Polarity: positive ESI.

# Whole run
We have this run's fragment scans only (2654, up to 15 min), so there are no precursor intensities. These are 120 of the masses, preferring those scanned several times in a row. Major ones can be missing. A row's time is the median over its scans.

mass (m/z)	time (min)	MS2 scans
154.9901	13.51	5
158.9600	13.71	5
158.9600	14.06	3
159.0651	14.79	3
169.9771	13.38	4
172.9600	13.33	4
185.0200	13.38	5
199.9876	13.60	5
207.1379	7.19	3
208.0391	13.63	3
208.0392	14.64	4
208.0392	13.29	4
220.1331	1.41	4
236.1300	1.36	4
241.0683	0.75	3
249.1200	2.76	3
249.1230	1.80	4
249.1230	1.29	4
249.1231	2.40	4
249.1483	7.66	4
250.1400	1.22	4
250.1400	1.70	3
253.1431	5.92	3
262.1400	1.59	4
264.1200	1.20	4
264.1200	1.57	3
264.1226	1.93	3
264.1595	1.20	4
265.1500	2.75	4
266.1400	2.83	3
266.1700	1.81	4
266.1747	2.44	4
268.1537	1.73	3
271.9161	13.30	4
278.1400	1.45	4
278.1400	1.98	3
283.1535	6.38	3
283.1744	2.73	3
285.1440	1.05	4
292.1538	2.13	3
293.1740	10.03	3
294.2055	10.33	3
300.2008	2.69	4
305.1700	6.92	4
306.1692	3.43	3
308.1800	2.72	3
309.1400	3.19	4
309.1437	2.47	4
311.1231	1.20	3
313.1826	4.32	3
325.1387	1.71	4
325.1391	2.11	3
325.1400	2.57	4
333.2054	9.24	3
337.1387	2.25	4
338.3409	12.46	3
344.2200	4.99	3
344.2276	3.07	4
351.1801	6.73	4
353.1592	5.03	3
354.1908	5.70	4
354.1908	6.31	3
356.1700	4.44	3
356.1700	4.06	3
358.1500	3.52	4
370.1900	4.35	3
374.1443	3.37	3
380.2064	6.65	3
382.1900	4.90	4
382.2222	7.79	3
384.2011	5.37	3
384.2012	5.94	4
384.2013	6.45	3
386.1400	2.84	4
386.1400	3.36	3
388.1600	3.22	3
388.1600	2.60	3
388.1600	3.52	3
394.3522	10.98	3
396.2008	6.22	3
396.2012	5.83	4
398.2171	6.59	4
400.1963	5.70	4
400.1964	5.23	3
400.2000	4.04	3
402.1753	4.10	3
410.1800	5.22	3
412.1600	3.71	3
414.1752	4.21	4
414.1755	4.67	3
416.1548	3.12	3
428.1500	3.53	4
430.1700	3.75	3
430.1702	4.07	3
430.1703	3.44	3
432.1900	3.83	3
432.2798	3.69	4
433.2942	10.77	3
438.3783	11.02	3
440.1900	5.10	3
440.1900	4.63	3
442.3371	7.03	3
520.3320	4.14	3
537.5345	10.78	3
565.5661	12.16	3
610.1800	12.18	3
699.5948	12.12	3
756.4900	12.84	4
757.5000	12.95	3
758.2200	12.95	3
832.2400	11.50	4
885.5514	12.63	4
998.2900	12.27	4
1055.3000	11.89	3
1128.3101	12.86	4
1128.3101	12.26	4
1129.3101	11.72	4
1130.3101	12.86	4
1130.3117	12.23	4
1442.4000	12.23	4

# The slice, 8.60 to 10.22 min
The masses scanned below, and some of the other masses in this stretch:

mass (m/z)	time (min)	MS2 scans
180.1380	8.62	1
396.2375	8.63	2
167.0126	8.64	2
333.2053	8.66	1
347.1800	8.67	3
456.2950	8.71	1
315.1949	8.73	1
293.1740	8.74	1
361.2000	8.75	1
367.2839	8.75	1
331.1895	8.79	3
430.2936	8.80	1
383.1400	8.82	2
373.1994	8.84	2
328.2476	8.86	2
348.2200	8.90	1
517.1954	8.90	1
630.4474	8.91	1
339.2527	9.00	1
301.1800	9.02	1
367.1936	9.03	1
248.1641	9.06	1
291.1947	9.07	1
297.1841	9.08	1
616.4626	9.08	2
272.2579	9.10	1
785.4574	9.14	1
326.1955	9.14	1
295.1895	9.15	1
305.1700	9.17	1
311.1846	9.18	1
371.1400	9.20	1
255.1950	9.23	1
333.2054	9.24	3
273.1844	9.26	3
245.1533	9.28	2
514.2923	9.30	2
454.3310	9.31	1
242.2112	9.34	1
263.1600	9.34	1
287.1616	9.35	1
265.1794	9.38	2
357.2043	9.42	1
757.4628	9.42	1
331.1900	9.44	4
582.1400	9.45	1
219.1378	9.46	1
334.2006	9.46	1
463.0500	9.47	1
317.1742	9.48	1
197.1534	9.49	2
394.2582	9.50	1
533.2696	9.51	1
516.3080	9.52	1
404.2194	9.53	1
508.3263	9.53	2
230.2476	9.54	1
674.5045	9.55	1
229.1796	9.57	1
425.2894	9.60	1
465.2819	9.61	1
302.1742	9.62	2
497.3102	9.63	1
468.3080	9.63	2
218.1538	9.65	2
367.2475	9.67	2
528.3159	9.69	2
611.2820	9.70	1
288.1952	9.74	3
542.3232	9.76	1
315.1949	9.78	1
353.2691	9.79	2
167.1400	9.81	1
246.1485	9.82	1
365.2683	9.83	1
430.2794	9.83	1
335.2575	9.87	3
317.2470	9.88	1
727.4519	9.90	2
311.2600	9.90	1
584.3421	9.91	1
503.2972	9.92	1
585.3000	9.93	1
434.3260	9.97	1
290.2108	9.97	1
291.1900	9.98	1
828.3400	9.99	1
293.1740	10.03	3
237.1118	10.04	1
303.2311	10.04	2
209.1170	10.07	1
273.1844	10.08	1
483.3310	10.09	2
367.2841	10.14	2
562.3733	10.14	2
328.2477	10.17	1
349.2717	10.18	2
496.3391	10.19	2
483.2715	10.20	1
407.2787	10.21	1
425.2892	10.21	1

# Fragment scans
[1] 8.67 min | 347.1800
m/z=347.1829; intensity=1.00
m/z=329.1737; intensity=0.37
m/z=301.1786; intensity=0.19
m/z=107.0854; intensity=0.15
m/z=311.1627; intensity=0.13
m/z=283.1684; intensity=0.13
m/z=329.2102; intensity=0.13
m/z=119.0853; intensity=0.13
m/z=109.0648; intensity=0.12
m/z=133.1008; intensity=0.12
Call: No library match. No formula scored well. By mass alone: 119.0853 C9H11+, 109.0648 C7H9O+, 107.0854 C8H11+.

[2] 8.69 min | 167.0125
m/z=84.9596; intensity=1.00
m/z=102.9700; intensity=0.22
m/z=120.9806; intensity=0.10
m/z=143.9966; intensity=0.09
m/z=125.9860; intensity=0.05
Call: Reads as inorganic or metal-containing ion.

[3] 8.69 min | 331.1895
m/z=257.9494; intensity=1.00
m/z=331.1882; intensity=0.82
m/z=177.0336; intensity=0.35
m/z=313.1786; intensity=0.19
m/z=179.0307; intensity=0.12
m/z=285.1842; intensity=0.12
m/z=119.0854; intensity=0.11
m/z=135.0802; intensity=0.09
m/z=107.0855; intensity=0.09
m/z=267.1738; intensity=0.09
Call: Fragments: 313.1786 C20H25O3+, 285.1842 C19H25O2+, 267.1738 C19H23O+, 135.0802 C9H11O+, 119.0854 C9H11+, 107.0855 C8H11+. Composition C20H27O4+; not identified further.

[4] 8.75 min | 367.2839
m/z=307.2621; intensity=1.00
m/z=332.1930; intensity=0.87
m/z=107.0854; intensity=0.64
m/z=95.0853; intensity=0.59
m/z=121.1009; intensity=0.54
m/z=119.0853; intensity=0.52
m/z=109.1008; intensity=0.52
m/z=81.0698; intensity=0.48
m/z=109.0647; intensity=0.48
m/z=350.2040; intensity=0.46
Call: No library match. No formula scored well. Neutral losses: C2H4O2 to 307.2621. By mass alone: 119.0853 C9H11+, 109.1008 C8H13+, 107.0854 C8H11+, 95.0853 C7H11+, 81.0698 C6H9+.

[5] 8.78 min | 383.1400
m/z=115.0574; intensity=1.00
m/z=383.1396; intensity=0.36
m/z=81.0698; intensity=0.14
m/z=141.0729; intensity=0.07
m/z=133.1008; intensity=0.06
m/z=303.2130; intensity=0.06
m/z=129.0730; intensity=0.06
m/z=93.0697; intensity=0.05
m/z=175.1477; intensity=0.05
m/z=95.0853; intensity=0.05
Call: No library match. No formula scored well. By mass alone: 93.0697 C7H9+, 81.0698 C6H9+.

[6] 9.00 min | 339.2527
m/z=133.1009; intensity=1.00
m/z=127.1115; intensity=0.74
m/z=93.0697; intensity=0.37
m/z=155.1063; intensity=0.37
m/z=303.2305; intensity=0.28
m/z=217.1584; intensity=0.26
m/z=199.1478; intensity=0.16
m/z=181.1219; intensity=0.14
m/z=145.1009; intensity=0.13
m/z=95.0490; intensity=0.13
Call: Assigned product ions: 303.2305 C20H31O2+, 155.1063 C9H15O2+, 127.1115 C8H15O+, 93.0697 C7H9+. Ion C20H35O4+, likely [M+H]+ of C20H34O4; structure open.

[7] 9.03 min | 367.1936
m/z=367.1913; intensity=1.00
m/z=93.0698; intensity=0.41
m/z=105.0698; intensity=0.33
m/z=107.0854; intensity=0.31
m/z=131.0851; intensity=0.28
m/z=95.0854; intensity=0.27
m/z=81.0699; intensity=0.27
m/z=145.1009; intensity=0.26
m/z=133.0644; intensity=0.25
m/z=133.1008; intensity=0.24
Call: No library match. Ranked ion formulas (unconfirmed): C20H31O4S+ 0.77. Under C20H31O4S+: fragment formulas: 131.0851 C10H11+, 107.0854 C8H11+, 105.0698 C8H9+, 93.0698 C7H9+.

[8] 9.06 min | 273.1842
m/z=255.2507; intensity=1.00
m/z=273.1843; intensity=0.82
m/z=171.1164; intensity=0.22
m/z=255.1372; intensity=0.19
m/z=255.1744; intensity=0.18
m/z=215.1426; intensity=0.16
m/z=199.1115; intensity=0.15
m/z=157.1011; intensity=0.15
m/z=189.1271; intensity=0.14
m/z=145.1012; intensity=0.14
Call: Fragments: 255.1744 C18H23O+, 215.1426 C15H19O+, 199.1115 C14H15O+, 171.1164 C13H15+. Tentative composition C18H25O2+.

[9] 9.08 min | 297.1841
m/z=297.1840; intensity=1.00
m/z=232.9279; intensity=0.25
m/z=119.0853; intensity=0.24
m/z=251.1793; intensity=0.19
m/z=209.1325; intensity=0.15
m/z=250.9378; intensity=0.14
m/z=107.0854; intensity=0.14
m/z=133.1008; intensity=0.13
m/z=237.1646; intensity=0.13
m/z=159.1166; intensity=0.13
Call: Fragments: 251.1793 C19H23+, 119.0853 C9H11+. Composition C20H25O2+; not identified further.

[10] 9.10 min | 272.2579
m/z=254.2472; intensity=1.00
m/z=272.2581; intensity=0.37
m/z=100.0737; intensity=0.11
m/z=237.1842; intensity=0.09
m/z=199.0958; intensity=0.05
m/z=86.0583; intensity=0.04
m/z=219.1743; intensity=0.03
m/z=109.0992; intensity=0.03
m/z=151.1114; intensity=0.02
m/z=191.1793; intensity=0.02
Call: Ion C16H34NO2+, likely [M+H]+ of C16H33NO2; structure open. This scan alone may not settle the call.

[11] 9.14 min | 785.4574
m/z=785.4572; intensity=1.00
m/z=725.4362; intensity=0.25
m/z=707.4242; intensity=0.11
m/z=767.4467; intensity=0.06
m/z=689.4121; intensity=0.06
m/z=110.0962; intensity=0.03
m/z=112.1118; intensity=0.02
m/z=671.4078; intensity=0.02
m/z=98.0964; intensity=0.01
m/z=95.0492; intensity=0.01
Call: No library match. No formula scored well. Neutral losses: H2O to 767.4467, C2H4O2 to 725.4362. By mass alone: 112.1118 C7H14N+, 110.0962 C7H12N+.

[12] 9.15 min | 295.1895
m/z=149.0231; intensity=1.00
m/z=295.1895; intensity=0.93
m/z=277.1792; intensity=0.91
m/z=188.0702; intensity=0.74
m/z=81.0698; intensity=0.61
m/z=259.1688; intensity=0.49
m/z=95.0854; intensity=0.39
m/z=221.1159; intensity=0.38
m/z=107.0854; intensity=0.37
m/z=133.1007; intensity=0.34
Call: Fragment formulas: 277.1792 C17H25O3+, 149.0231 C8H5O3+. Ion C17H27O4+, likely [M+H]+ of C17H26O4; structure open.

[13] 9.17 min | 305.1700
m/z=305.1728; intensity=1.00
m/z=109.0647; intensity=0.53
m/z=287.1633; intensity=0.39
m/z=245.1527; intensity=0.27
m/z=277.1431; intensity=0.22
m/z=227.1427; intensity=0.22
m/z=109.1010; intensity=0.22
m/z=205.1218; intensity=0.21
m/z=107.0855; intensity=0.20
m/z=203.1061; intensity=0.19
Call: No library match. No formula scored well. By mass alone: 109.1010 C8H13+, 109.0647 C7H9O+, 107.0855 C8H11+.

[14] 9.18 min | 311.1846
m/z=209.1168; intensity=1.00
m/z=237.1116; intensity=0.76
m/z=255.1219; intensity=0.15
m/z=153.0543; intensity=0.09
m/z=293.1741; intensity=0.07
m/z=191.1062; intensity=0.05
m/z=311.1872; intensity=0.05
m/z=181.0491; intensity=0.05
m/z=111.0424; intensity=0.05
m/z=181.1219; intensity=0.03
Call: Fragments: 255.1219 C13H19O5+, 237.1116 C13H17O4+, 209.1168 C12H17O3+, 153.0543 C8H9O3+. Ion C17H27O5+, likely [M+H]+ of C17H26O5; structure open.

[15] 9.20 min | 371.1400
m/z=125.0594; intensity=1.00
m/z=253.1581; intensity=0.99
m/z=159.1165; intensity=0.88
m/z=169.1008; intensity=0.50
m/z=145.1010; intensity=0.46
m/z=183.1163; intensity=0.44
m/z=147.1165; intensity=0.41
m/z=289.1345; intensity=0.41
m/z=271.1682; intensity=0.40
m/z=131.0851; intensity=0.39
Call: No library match. Ranked ion formulas (unconfirmed): C22H24ClO3+ 0.22. By mass alone: 169.1008 C13H13+, 159.1165 C12H15+, 147.1165 C11H15+, 131.0851 C10H11+, 125.0594 C7H9O2+.

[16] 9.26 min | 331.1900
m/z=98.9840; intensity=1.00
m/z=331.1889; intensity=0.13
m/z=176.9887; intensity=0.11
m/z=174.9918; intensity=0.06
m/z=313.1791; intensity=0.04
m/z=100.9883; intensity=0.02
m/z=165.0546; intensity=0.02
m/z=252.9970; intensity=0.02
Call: Composition C20H27O4+; not identified further. This scan alone may not settle the call. Much of the strong signal is not assigned to this ion.

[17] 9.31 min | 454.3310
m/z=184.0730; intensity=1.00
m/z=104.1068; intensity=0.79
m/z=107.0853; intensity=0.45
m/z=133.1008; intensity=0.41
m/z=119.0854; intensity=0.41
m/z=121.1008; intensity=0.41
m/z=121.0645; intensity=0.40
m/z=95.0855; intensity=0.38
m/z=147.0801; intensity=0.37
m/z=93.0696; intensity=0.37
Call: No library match. No formula scored well. By mass alone: 121.0645 C8H9O+, 119.0854 C9H11+, 107.0853 C8H11+, 104.1068 C5H14NO+, 95.0855 C7H11+. Often a marker: 104.1068 (choline); isomers are possible.

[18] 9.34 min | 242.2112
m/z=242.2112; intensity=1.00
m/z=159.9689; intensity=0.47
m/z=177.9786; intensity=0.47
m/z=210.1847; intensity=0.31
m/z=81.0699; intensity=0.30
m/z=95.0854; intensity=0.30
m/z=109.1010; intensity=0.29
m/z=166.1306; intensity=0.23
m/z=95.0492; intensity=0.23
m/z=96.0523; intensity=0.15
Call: Ion C14H28NO2+, likely [M+H]+ of C14H27NO2; structure open.
Chance of each structure for C14H27NO2 [M+H]+:
0.44 methyl (Z)-13-aminotridec-8-enoate, COC(=O)CCCCCCC=CCCCCN
0.05 methyl 2-[1-(aminomethyl)-4-tert-butylcyclohexyl]acetate, COC(=O)CC1(CN)CCC(C(C)(C)C)CC1
0.51 none of these

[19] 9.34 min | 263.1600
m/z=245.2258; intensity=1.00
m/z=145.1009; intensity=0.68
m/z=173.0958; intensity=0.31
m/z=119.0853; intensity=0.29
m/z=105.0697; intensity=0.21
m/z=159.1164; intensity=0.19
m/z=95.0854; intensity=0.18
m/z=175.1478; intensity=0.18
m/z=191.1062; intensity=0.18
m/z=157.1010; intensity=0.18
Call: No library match. No formula scored well. By mass alone: 95.0854 C7H11+.

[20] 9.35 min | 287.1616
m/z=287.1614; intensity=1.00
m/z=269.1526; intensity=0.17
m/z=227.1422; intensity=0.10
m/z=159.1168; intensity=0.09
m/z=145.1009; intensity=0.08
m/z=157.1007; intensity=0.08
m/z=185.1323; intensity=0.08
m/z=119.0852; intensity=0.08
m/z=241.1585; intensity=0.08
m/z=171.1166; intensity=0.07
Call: Fragments: 227.1422 C16H19O+, 159.1168 C12H15+, 157.1007 C12H13+. Ion C16H24NaO3+, likely [M+Na]+ of C16H24O3; structure open.

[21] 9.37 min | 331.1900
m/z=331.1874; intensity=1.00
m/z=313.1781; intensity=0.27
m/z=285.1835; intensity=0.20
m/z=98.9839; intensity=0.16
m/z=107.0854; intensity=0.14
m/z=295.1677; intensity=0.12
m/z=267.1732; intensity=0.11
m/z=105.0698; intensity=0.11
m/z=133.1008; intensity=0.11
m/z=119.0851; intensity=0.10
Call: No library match. No formula scored well. Neutral losses: 2 H2O to 295.1677, CH2O2 to 285.1835, CH2O2 + H2O to 267.1732. By mass alone: 119.0851 C9H11+, 107.0854 C8H11+, 105.0698 C8H9+.

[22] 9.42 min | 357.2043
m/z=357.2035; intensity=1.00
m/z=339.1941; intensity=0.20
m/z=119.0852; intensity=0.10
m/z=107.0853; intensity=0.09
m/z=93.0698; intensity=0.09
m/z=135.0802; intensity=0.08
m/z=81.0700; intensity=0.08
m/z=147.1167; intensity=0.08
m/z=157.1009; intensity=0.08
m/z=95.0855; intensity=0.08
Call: Ion C20H30NaO4+, likely [M+Na]+ of C20H30O4; structure open. This scan alone may not settle the call.

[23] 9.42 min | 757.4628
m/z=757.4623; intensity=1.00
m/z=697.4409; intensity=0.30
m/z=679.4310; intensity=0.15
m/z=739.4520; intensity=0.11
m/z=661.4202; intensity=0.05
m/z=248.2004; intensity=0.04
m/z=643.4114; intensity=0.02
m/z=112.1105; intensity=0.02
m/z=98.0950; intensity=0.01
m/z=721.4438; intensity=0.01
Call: Fragments: 739.4520 C42H63N2O9+, 697.4409 C40H61N2O8+, 679.4310 C40H59N2O7+, 661.4202 C40H57N2O6+. Ion C42H65N2O10+, likely [M+H]+ of C42H64N2O10; structure open.
Chance of each structure for C42H64N2O10 [M+H]+:
0.05 CNCCNCC1(O)C2OC(=O)C=C2C2C(CC3(O)C2(C)CCC2C3(O)CC3CC(C(C)C4CCCC4)CCC4C(O)CCC2(C=O)C34OC(C)=O)C1O (in silico)
0.03 CNCCNCC1(O)C2OC(=O)C=C2C2C(CC3(OC(C)=O)C2(C)CCC2C3(O)CC3CC(C(C)C4CCCC4)CCC4C(O)CCC2(C=O)C34O)C1O (in silico)
0.03 CNCCNCC1(O)C2OC(=O)C=C2C2C(CC3(O)C2(C)CCC2C3(O)CC3CC(C(C)C4CCCC4)CCC4C(OC(C)=O)CCC2(C=O)C34O)C1O (in silico)
0.89 none of these

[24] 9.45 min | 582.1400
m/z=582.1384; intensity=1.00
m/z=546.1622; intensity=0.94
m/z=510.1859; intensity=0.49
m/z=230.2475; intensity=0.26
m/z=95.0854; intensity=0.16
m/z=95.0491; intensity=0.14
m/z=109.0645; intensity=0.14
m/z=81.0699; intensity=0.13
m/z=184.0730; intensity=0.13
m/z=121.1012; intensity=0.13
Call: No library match. No formula scored well. Neutral losses: HCl to 546.1622. By mass alone: 109.0645 C7H9O+, 95.0854 C7H11+, 95.0491 C6H7O+, 81.0699 C6H9+.

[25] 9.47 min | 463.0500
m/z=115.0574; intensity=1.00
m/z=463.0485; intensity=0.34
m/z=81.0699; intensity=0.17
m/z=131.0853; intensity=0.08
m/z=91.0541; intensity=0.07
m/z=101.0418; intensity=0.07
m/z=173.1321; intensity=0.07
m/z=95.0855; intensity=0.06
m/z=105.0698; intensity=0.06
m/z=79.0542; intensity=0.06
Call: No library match. No formula scored well. By mass alone: 173.1321 C13H17+, 131.0853 C10H11+, 95.0855 C7H11+, 91.0541 C7H7+, 81.0699 C6H9+.

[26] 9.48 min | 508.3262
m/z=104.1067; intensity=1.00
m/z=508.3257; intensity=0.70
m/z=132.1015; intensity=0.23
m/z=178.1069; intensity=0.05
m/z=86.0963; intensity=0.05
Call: Peaks explained: 178.1069 C7H16NO4+, 132.1015 C6H14NO2+, 104.1067 C5H14NO+. Likely CCC=CCC=CCC=CCC=CCC=CCC(=O)OCC(O)COC(OCC[N+](C)(C)C)C(=O)[O-] or a close isomer (C28H45NO7, [M+H]+).

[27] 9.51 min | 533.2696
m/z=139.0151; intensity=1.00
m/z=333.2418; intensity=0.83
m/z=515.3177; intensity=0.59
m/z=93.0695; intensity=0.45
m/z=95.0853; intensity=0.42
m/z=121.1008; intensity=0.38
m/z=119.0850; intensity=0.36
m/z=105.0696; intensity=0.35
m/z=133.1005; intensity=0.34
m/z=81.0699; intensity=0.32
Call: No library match. No formula scored well. By mass alone: 119.0850 C9H11+, 105.0696 C8H9+, 95.0853 C7H11+, 93.0695 C7H9+, 81.0699 C6H9+.

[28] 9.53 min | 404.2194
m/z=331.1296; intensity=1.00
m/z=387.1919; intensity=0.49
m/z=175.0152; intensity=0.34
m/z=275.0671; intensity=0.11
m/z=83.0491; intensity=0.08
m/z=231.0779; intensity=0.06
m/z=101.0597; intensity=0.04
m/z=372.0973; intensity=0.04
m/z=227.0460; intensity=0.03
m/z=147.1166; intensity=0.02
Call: Reads as metal adduct ion.

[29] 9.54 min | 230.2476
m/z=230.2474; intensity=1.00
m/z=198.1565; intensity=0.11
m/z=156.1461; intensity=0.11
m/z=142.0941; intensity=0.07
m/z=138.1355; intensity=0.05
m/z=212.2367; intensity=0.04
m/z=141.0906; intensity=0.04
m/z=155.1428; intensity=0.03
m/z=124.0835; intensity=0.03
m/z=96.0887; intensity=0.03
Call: Tentative composition C14H32NO+. This spectrum alone may not be enough to confirm it.

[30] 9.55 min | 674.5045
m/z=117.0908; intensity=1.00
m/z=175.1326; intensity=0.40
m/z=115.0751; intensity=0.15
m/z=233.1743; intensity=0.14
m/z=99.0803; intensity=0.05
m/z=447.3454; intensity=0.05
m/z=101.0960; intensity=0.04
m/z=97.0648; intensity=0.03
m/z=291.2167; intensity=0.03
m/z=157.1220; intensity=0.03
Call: Peaks explained: 175.1326 C9H19O3+, 117.0908 C6H13O2+. Likely PPG (11), CC(O)COC(C)COC(C)COC(C)COC(C)COC(C)COC(C)COC(C)COC(C)COC(C)COC(C)CO (C33H68O12, [M+NH4]+). Likely class: Organooxygen compounds.
Chance of each structure for C33H68O12 [M+NH4]+:
0.71 PPG (11), CC(O)COC(C)COC(C)COC(C)COC(C)COC(C)COC(C)COC(C)COC(C)COC(C)COC(C)CO
0.29 none of these

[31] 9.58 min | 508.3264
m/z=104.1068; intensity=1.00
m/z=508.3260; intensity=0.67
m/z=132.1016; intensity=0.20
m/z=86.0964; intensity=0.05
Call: Fragment formulas: 132.1016 C6H14NO2+, 104.1068 C5H14NO+, 86.0964 C5H12N+. Likely CCC=CCC=CCC=CCC=CCC=CCC(=O)OCC(O)COC(OCC[N+](C)(C)C)C(=O)[O-] or a close isomer (C28H45NO7, [M+H]+).

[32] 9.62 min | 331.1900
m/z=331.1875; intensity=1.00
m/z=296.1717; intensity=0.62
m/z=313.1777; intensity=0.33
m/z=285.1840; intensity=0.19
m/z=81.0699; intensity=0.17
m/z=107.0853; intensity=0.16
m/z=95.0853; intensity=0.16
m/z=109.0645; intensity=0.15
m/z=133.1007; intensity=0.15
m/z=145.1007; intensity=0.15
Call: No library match. No formula scored well. Neutral losses: CH2O2 to 285.1840. By mass alone: 109.0645 C7H9O+, 107.0853 C8H11+, 95.0853 C7H11+, 81.0699 C6H9+.

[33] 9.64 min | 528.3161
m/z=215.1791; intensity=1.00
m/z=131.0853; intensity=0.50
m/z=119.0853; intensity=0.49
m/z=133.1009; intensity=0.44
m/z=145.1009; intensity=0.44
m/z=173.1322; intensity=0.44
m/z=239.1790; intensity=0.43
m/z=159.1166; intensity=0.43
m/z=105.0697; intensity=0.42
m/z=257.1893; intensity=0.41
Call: Assigned product ions: 215.1791 C16H23+, 131.0853 C10H11+. Tentative composition C27H46NO9+.

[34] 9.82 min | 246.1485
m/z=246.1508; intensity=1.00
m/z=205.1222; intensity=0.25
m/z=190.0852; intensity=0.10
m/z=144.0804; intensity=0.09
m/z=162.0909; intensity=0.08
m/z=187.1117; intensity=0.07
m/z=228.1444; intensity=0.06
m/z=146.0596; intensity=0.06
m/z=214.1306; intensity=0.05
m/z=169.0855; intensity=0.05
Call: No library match. Ranked ion formulas (unconfirmed): C15H20NO2+ 0.23. Neutral losses: C4H8 to 190.0852. By mass alone: 144.0804 C10H10N+.

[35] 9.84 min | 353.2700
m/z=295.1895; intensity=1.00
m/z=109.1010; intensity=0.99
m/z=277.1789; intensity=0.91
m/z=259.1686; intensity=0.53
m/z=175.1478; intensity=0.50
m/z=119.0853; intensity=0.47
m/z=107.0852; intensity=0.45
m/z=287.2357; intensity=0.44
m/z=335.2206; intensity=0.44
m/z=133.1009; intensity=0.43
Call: Ion C21H37O4+, likely [M+H]+ of C21H36O4; structure open. This scan alone may not settle the call.

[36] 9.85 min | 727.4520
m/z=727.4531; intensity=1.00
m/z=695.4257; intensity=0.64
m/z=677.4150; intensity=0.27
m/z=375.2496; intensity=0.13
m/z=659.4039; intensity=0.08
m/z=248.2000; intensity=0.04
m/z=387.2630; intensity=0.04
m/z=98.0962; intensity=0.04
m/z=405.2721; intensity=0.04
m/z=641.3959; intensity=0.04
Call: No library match. Ranked ion formulas (unconfirmed): C41H63N2O9+ 0.35. Neutral losses: CH4O to 695.4257. By mass alone: 98.0962 C6H12N+.

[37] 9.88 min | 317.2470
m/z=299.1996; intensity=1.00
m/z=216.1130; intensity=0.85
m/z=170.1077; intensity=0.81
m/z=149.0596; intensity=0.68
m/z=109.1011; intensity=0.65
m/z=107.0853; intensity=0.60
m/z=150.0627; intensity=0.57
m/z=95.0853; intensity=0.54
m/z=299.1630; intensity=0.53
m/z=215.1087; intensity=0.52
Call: Peaks explained: 149.0596 C9H9O2+, 109.1011 C8H13+, 107.0853 C8H11+. Composition C21H33O2+; not identified further.
Chance of each structure for C21H32O2 [M+H]+:
0.06 Norboletone, CCC1(O)CCC2C3CCC4=CC(=O)CCC4C3CCC21CC
0.05 3-Hydroxypregn-14-ene-20-one, CC(=O)C1CC=C2C3CCC4CC(O)CCC4(C)C3CCC21C
0.03 pregnenolone, CC(=O)C1CCC2C3CC=C4CC(O)CCC4(C)C3CCC12C
0.86 none of these

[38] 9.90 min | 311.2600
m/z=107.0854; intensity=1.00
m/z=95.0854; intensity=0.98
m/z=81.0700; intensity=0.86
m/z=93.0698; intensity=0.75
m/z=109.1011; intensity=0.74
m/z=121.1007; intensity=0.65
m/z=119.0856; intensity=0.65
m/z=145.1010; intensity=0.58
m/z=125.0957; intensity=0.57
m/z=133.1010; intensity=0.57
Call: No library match. No formula scored well. By mass alone: 109.1011 C8H13+, 107.0854 C8H11+, 95.0854 C7H11+, 93.0698 C7H9+, 81.0700 C6H9+.

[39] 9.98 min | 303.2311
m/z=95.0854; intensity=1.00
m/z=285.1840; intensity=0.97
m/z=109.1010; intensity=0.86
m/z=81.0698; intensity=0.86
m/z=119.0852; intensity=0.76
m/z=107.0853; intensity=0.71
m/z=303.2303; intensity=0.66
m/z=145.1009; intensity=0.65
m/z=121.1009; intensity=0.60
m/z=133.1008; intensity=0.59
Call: Fragment formulas: 109.1010 C8H13+, 95.0854 C7H11+. Ion C20H31O2+, likely [M+H]+ of C20H30O2; structure open.
Chance of each structure for C20H30O2 [M+H]+:
0.12 Norethandrolone, CCC1(O)CCC2C3CCC4=CC(=O)CCC4C3CCC21C
0.04 7alpha-hydroxydehydroabietinol, CC(C)c1ccc2c(c1)C(O)CC1C(C)(CO)CCCC21C
0.04 C=C1C2CCC3C4(C=O)CCCC(C)(C)C4CCC3(C2)C1O
0.03 3-hydroxyretinol, CC(C=CC1=C(C)CC(O)CC1(C)C)=CC=CC(C)=CCO
0.77 none of these

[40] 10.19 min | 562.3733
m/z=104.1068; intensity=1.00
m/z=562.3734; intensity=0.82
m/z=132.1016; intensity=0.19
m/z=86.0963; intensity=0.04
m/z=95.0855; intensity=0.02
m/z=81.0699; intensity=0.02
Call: Assigned ions: 132.1016 C6H14NO2+, 104.1068 C5H14NO+, 86.0963 C5H12N+. [M+H]+ of C32H51NO7; a weak lead is LDGCC 22:6, CCC=CCC=CCC=CCC=CCC=CCC=CCCC(=O)OCC(O)COC(OCC[N+](C)(C)C)C(=O)[O-] or something close to it. Likely class: Glycerolipids.

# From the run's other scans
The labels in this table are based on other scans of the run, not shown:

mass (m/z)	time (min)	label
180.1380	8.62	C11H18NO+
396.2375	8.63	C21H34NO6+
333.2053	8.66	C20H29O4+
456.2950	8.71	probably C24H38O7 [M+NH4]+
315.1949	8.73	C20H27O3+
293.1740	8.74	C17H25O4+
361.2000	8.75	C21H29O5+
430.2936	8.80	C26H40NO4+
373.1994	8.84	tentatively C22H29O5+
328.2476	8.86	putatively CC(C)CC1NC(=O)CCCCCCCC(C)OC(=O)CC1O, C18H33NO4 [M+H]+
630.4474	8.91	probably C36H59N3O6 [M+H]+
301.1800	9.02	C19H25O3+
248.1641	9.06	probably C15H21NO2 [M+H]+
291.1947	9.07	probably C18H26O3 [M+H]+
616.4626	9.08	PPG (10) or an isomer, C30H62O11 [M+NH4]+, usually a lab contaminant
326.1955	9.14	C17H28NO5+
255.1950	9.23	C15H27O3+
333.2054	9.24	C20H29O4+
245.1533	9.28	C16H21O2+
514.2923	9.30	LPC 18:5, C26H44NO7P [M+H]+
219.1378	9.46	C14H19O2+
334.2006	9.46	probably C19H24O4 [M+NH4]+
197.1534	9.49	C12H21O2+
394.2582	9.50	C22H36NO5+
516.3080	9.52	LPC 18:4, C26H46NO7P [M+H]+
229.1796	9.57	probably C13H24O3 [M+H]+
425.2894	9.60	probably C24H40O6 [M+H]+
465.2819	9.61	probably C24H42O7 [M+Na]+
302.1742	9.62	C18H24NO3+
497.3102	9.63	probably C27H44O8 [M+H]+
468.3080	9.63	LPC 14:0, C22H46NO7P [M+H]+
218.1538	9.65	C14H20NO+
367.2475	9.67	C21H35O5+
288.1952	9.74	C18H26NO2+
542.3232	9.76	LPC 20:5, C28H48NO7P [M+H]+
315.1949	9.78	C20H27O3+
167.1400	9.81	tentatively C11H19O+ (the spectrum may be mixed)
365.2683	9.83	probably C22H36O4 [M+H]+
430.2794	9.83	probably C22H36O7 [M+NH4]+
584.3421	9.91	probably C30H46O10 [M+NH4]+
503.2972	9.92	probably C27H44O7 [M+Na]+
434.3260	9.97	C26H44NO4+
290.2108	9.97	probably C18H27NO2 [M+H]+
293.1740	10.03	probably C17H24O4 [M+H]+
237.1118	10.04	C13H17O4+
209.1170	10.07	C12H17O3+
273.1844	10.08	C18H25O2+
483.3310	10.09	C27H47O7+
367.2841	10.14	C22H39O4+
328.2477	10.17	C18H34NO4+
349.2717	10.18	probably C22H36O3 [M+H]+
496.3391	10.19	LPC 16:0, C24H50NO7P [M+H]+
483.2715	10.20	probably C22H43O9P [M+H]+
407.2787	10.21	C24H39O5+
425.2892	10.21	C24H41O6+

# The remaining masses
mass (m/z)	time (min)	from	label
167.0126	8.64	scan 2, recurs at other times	probably an inorganic or metal-containing ion (perhaps background, or a peak's tail)
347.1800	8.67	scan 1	unassigned
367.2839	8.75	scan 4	unassigned
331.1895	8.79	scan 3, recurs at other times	probably C20H27O4+ (perhaps background, or a peak's tail)
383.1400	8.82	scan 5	unassigned
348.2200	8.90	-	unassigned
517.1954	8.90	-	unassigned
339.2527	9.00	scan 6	probably C20H34O4 [M+H]+
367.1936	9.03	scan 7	unassigned
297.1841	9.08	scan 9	C20H25O2+
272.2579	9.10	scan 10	probably C16H33NO2 [M+H]+
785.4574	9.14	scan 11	unassigned
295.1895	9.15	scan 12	probably C17H26O4 [M+H]+
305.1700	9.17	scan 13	unassigned
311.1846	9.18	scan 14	probably C17H26O5 [M+H]+
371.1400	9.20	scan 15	unassigned
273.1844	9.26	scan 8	tentatively C18H25O2+
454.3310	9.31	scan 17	unassigned
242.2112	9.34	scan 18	probably C14H27NO2 [M+H]+
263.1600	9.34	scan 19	unassigned
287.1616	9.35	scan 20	probably C16H24O3 [M+Na]+
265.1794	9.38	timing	probably [M+H]+ of the molecule that gives 287.1616 (C16H24O3)
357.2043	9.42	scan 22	probably C20H30O4 [M+Na]+
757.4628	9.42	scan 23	probably C42H64N2O10 [M+H]+
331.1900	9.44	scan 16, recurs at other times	probably C20H27O4+ (the spectrum may be mixed) (perhaps background, or a peak's tail)
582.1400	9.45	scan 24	unassigned
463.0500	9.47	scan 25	unassigned
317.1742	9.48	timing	probably [M+H]+ of the molecule that gives 334.2006 (C19H24O4)
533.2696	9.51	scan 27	unassigned
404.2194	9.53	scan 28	probably a metal adduct ion
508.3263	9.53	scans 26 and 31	likely CCC=CCC=CCC=CCC=CCC=CCC(=O)OCC(O)COC(OCC[N+](C)(C)C)C(=O)[O-] or an isomer, C28H45NO7 [M+H]+
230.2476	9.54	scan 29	tentatively C14H32NO+
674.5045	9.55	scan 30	likely PPG (11), C33H68O12 [M+NH4]+, usually a lab contaminant
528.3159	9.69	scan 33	tentatively C27H46NO9+
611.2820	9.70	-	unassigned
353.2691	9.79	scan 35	probably C21H36O4 [M+H]+
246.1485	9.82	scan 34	unassigned
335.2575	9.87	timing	probably [M+H-H2O]+ of the molecule that gives 353.2691 (C21H36O4)
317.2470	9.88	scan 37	C21H33O2+
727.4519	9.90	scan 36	unassigned
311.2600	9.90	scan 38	unassigned
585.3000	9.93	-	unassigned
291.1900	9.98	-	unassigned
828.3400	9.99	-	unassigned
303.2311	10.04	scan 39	probably C20H30O2 [M+H]+
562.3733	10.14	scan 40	tentatively LDGCC 22:6 or an isomer, C32H51NO7 [M+H]+

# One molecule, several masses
- At 9.35 min, 2 masses probably come from one molecule, C16H24O3: 287.1616 [M+Na]+ and 265.1794 [M+H]+.
- At 9.46 min, 2 masses probably come from one molecule, C19H24O4: 334.2006 [M+NH4]+ and 317.1742 [M+H]+.
- At 9.79 min, 2 masses probably come from one molecule, C21H36O4: 353.2691 [M+H]+ and 335.2575 [M+H-H2O]+.